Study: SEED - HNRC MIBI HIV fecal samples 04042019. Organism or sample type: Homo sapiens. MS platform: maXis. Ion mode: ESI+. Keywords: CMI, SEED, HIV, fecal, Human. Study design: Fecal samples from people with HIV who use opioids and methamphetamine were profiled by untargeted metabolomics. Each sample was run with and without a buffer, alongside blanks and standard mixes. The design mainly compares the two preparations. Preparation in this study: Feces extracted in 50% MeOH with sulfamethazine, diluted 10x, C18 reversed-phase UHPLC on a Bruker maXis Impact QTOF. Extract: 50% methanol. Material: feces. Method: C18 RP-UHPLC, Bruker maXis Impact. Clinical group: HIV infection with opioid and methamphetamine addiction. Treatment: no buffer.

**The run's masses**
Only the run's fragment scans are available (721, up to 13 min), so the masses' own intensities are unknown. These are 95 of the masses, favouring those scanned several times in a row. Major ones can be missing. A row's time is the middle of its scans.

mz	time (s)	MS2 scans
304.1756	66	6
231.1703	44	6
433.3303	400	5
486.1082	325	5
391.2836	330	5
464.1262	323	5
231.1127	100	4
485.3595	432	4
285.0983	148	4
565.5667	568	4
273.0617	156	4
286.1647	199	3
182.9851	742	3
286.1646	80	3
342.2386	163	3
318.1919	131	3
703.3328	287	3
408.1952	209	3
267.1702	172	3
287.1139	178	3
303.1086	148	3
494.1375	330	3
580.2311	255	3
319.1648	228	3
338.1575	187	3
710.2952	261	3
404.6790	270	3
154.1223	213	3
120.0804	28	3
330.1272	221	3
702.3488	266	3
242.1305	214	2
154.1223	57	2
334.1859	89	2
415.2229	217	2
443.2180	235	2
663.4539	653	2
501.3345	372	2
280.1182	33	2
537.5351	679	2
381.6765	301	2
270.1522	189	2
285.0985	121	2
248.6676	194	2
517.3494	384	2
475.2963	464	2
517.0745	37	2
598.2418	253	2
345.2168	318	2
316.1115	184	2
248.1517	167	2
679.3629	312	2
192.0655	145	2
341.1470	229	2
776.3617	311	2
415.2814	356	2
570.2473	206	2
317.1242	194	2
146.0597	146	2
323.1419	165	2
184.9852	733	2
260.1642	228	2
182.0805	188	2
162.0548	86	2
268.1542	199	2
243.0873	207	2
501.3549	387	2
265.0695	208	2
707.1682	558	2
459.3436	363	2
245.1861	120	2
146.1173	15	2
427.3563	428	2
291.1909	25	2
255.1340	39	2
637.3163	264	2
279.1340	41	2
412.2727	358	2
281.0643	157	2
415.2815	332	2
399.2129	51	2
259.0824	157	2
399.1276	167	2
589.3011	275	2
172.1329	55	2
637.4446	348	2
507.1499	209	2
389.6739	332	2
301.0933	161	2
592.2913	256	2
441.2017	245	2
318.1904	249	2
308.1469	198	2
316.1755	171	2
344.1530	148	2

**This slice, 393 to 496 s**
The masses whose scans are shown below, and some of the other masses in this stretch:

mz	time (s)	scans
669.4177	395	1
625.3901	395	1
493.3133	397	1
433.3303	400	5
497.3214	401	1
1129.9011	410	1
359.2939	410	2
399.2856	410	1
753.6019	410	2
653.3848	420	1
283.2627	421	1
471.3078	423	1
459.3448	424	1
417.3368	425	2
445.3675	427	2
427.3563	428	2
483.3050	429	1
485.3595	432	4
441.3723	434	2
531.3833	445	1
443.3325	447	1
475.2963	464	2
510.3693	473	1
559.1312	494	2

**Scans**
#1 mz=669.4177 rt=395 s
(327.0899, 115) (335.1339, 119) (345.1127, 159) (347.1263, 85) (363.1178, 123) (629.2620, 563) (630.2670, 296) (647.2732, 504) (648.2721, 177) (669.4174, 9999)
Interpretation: The ion is C34H62NaO11+. This ion alone may not settle the call.

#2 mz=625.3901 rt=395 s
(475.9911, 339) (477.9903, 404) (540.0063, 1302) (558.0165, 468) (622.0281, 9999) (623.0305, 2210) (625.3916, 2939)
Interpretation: The ion is C32H58NaO10+. This ion alone may not settle the call. Much of the strong signal is not assigned to this ion.

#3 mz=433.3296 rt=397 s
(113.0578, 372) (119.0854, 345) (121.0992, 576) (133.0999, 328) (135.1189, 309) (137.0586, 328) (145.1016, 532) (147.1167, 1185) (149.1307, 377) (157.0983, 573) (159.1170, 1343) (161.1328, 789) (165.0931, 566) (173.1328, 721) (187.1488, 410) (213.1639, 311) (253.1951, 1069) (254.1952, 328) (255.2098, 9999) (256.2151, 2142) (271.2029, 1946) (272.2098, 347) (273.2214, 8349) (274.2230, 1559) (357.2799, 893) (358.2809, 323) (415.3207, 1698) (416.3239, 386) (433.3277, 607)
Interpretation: C27H45O4+; most likely C27H46O5 as [M+H-H2O]+. No structure assigned. Likely class: Steroids and steroid derivatives. A better scan would help confirm this.
Assigned peaks:
  147.1167 = C11H15+
  159.1170 = C12H15+
  161.1328 = C12H17+
  255.2098 = C19H27+ loss of C8H18O4
  273.2214 = C19H29O+ loss of C8H16O3
  415.3207 = C27H43O3+ loss of H2O
  433.3277 = C27H45O4+ precursor

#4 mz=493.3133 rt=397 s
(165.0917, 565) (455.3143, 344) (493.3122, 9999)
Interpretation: The ion is C26H46NaO7+. This ion alone may not settle the call.

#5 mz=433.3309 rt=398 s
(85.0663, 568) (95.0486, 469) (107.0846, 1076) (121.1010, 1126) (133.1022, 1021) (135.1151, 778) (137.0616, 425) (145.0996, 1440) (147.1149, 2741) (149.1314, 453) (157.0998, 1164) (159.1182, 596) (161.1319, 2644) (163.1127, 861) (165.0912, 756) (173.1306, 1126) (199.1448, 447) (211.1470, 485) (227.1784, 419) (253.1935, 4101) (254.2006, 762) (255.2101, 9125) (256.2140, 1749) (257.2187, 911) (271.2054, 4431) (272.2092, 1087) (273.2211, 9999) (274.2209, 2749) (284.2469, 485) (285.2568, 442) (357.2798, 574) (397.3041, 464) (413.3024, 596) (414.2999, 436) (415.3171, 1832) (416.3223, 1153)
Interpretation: C27H45O4+; most likely C27H46O5 as [M+H-H2O]+. No structure assigned. Likely class: Steroids and steroid derivatives. A better scan would help confirm this.
Assigned peaks:
  95.0486 = C6H7O+
  107.0846 = C8H11+
  121.1010 = C9H13+
  145.0996 = C11H13+
  149.1314 = C11H17+
  157.0998 = C12H13+
  161.1319 = C12H17+
  165.0912 = C10H13O2+
  211.1470 = C16H19+
  227.1784 = C17H23+
  255.2101 = C19H27+ loss of C8H18O4
  271.2054 = C19H27O+ loss of C8H18O3
  273.2211 = C19H29O+ loss of C8H16O3
  285.2568 = C21H33+ loss of C6H12O4
  415.3171 = C27H43O3+ loss of H2O

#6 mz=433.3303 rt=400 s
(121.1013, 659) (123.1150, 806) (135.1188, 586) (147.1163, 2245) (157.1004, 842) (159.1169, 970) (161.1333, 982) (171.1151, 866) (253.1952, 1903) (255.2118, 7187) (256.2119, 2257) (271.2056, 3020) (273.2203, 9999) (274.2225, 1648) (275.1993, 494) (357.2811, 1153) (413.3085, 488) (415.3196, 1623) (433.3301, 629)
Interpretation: C27H45O4+; most likely C27H46O5 as [M+H-H2O]+. No structure assigned. Likely class: Steroids and steroid derivatives. A better scan would help confirm this.
Assigned peaks:
  121.1013 = C9H13+
  147.1163 = C11H15+
  157.1004 = C12H13+
  159.1169 = C12H15+
  271.2056 = C19H27O+ loss of C8H18O3
  273.2203 = C19H29O+ loss of C8H16O3
  275.1993 = C18H27O2+ loss of C9H18O2
  415.3196 = C27H43O3+ loss of H2O
  433.3301 = C27H45O4+ precursor

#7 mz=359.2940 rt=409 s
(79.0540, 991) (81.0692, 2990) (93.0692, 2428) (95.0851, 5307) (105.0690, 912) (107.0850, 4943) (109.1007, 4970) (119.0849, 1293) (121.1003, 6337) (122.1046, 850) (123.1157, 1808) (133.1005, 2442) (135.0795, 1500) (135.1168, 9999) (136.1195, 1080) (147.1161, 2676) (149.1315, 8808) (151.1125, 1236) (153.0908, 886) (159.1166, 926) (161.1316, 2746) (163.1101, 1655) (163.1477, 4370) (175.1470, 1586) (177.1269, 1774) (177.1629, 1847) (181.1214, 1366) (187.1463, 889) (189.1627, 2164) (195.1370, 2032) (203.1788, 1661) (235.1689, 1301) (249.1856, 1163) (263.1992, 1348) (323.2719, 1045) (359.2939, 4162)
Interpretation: The ion is C24H39O2+. Likely class: Steroids and steroid derivatives.
Assigned peaks:
  79.0540 = C6H7+
  81.0692 = C6H9+
  93.0692 = C7H9+
  95.0851 = C7H11+
  105.0690 = C8H9+
  107.0850 = C8H11+
  109.1007 = C8H13+
  119.0849 = C9H11+
  121.1003 = C9H13+
  123.1157 = C9H15+
  133.1005 = C10H13+
  135.0795 = C9H11O+
  135.1168 = C10H15+
  147.1161 = C11H15+
  149.1315 = C11H17+
  153.0908 = C9H13O2+
  159.1166 = C12H15+
  161.1316 = C12H17+ loss of C12H22O2
  163.1101 = C11H15O+ loss of C13H24O
  163.1477 = C12H19+ loss of C12H20O2
  175.1470 = C13H19+ loss of C11H20O2
  177.1269 = C12H17O+ loss of C12H22O
  177.1629 = C13H21+ loss of C11H18O2
  181.1214 = C11H17O2+ loss of C13H22
  189.1627 = C14H21+ loss of C10H18O2
  195.1370 = C12H19O2+ loss of C12H20
  203.1788 = C15H23+ loss of C9H16O2
  235.1689 = C15H23O2+ loss of C9H16
  263.1992 = C17H27O2+ loss of C7H12
  323.2719 = C24H35+ loss of 2 H2O
  359.2939 = C24H39O2+ precursor

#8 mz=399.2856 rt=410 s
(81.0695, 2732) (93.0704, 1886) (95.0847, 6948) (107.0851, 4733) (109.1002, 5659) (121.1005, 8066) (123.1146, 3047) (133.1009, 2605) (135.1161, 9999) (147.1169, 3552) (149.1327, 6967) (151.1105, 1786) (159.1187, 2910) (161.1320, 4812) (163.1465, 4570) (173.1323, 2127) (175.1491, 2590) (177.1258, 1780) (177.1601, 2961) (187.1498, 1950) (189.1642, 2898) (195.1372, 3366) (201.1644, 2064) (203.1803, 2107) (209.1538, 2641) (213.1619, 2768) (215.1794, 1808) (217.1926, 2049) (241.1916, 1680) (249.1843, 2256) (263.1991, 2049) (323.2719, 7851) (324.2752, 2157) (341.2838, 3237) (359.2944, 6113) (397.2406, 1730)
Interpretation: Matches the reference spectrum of Lithocholic acid. Formula C24H40O3, ion [M+Na]+, structure C12CCC(C(C)CCC(=O)O)C1(C)CCC1C2CCC2CC(O)CCC21C. Compound class: Lipids and lipid-like molecules > Steroids and steroid derivatives.
Assigned peaks:
  95.0847 = C7H11+
  107.0851 = C8H11+
  109.1002 = C8H13+
  121.1005 = C9H13+
  133.1009 = C10H13+
  135.1161 = C10H15+
  147.1169 = C11H15+
  149.1327 = C11H17+
  151.1105 = C10H15O+
  161.1320 = C12H17+
  163.1465 = C12H19+
  173.1323 = C13H17+
  177.1258 = C12H17O+
  195.1372 = C12H19O2+
  209.1538 = C13H21O2+ loss of C11H19NaO
  213.1619 = C16H21+
  215.1794 = C16H23+ loss of C8H17NaO3
  249.1843 = C16H25O2+ loss of C8H15NaO
  263.1991 = C17H27O2+ loss of C7H13NaO
  323.2719 = C24H35+
  341.2838 = C24H37O+
  359.2944 = C24H39O2+ loss of HNaO

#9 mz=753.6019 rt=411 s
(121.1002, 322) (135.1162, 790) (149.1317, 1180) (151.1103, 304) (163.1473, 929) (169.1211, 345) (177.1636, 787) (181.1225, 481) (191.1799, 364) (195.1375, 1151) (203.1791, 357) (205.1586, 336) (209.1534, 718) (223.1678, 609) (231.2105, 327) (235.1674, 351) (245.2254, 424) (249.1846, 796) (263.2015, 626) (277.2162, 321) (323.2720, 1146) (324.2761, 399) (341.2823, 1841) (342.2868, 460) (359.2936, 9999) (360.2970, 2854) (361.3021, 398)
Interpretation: The ion is C48H81O6+. Likely class: Steroids and steroid derivatives.
Assigned peaks:
  135.1162 = C10H15+
  149.1317 = C11H17+
  163.1473 = C12H19+
  177.1636 = C13H21+
  181.1225 = C11H17O2+
  195.1375 = C12H19O2+
  209.1534 = C13H21O2+
  223.1678 = C14H23O2+
  245.2254 = C18H29+
  249.1846 = C16H25O2+
  323.2720 = C24H35+
  341.2823 = C24H37O+
  359.2936 = C24H39O2+

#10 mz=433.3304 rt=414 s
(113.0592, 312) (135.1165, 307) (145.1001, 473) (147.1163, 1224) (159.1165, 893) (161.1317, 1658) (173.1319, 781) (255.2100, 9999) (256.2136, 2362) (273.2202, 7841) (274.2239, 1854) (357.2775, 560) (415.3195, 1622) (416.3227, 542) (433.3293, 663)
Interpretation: The ion is C27H45O4+.
Assigned peaks:
  145.1001 = C11H13+
  147.1163 = C11H15+
  159.1165 = C12H15+
  161.1317 = C12H17+
  173.1319 = C13H17+
  255.2100 = C19H27+ loss of C8H18O4
  273.2202 = C19H29O+ loss of C8H16O3
  357.2775 = C24H37O2+ loss of C3H8O2
  415.3195 = C27H43O3+ loss of H2O
  433.3293 = C27H45O4+ precursor

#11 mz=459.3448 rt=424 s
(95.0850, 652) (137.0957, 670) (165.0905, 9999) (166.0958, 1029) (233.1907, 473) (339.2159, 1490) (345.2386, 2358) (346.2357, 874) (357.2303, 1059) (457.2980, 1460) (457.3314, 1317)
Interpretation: C29H47O4+; most likely C29H46O4 as [M+H]+. No structure assigned. Likely class: Prenol lipids. A better scan would help confirm this.
Assigned peaks:
  95.0850 = C7H11+
  137.0957 = C9H13O+
  165.0905 = C10H13O2+

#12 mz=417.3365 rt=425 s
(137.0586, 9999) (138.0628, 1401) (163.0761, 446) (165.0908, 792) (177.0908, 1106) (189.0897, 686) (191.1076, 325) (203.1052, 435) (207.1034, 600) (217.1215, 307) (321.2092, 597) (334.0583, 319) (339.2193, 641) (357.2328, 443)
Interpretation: The ion is C27H45O3+. A better scan would help confirm this.
Assigned peaks:
  137.0586 = C8H9O2+
  165.0908 = C10H13O2+
  177.0908 = C11H13O2+
  189.0897 = C12H13O2+
  203.1052 = C13H15O2+

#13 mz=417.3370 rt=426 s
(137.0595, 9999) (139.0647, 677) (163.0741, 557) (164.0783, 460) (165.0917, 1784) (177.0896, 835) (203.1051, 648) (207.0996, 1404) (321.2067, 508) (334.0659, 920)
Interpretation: Ion formula probably C27H45O3+. A better scan would help confirm this.
Assigned peaks:
  137.0595 = C8H9O2+
  163.0741 = C10H11O2+
  177.0896 = C11H13O2+
  203.1051 = C13H15O2+
  207.0996 = C12H15O3+

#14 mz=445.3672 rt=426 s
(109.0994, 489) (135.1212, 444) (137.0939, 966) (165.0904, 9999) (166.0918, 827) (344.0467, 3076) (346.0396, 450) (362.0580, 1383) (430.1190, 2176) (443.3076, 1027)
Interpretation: C29H49O3+; most likely C29H48O3 as [M+H]+. No structure assigned. Likely class: Prenol lipids. A better scan would help confirm this.
Chance of each structure for C29H48O3 [M+H]+:
  Cc1c(C)c2c(c(C)c1O)CCC(C)(CCCC(C)CCCC(C)CCCC(C)C=O)O2 (in silico) (0.07)
  Cc1c(C)c2c(c(C)c1O)CC(=O)C(C)(CCCC(C)CCCC(C)CCCC(C)C)O2 (0.04)
  Cc1c(C)c2c(c(C)c1O)CCC(C)(CCCC(C)CCCC(C)CCCC1(C)CO1)O2 (in silico) (0.03)
  something else (0.86)
Assigned peaks:
  165.0904 = C10H13O2+

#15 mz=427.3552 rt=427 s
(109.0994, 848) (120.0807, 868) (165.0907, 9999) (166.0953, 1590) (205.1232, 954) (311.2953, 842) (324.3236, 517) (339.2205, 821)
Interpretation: C29H47O2+; most likely C29H46O2 as [M+H]+. No structure assigned. A better scan would help confirm this.
Assigned peaks:
  165.0907 = C10H13O2+

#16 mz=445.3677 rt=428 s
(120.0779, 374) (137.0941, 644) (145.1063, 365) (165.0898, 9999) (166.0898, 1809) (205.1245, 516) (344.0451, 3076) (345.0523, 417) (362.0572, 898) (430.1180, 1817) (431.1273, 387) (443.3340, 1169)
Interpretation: C29H49O3+; most likely C29H48O3 as [M+H]+. No structure assigned. Likely class: Prenol lipids. A better scan would help confirm this.
Chance of each structure for C29H48O3 [M+H]+:
  Cc1c(C)c2c(c(C)c1O)CCC(C)(CCCC(C)CCCC(C)CCCC(C)C=O)O2 (in silico) (0.07)
  Cc1c(C)c2c(c(C)c1O)CC(=O)C(C)(CCCC(C)CCCC(C)CCCC(C)C)O2 (0.04)
  Cc1c(C)c2c(c(C)c1O)CCC(C)(CCCC(C)CCCC(C)CCCC1(C)CO1)O2 (in silico) (0.03)
  something else (0.86)
Assigned peaks:
  165.0898 = C10H13O2+

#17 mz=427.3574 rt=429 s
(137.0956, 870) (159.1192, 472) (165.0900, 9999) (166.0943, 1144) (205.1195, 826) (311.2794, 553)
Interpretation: C29H47O2+; most likely C29H46O2 as [M+H]+. No structure assigned. Likely class: Prenol lipids.
Chance of each structure for C29H46O2 [M+H]+:
  CC(C)=CCCC(C)=CCCC(C)CCCC1(C)CCc2c(C)c(O)c(C)c(C)c2O1 (0.44)
  CC(C)=CCCC(C)=CCCC(C)=CCCC(C)CCc1c(C)c(O)c(C)c(C)c1O (0.08)
  something else (0.48)
Assigned peaks:
  137.0956 = C9H13O+
  165.0900 = C10H13O2+

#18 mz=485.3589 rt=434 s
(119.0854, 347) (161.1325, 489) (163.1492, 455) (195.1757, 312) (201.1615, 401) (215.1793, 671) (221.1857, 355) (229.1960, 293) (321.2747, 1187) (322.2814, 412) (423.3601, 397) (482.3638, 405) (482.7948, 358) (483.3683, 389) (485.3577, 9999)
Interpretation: Small ions: 161.1325 C12H17+, 119.0854 C9H11+. No formula scored well. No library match.

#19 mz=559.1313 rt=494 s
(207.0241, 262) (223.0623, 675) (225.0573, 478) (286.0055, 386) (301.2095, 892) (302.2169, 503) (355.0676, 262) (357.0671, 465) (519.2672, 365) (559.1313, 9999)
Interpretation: Likely siloxane background ion. A better scan would help confirm this.

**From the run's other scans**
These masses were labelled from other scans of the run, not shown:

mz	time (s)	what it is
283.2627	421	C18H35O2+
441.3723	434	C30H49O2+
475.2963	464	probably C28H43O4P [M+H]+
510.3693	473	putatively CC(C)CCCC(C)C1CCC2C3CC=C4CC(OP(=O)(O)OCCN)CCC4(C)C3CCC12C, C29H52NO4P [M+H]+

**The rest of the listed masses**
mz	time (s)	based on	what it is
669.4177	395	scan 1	probably C34H62NaO11+
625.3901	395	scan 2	probably C32H58NaO10+ (the spectrum may be mixed)
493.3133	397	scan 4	probably C26H46NaO7+
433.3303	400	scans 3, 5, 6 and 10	probably C27H46O5 [M+H-H2O]+
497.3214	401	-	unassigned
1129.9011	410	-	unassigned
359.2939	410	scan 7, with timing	probably [M+H-H2O]+ of the molecule that gives 399.2856 (putatively Lithocholic acid)
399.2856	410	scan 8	putatively Lithocholic acid, C24H40O3 [M+Na]+
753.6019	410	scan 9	C48H81O6+
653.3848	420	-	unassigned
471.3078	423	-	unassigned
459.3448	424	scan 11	probably C29H46O4 [M+H]+
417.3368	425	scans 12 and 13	probably C27H45O3+
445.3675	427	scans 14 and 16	probably C29H48O3 [M+H]+
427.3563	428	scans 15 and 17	probably C29H46O2 [M+H]+
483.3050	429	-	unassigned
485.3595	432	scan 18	unassigned
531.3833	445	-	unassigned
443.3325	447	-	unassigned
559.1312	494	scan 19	probably a siloxane background ion

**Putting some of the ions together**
- At 410 s, 2 masses probably come from one molecule, putatively Lithocholic acid (C24H40O3): 399.2856 [M+Na]+ and 359.2939 [M+H-H2O]+.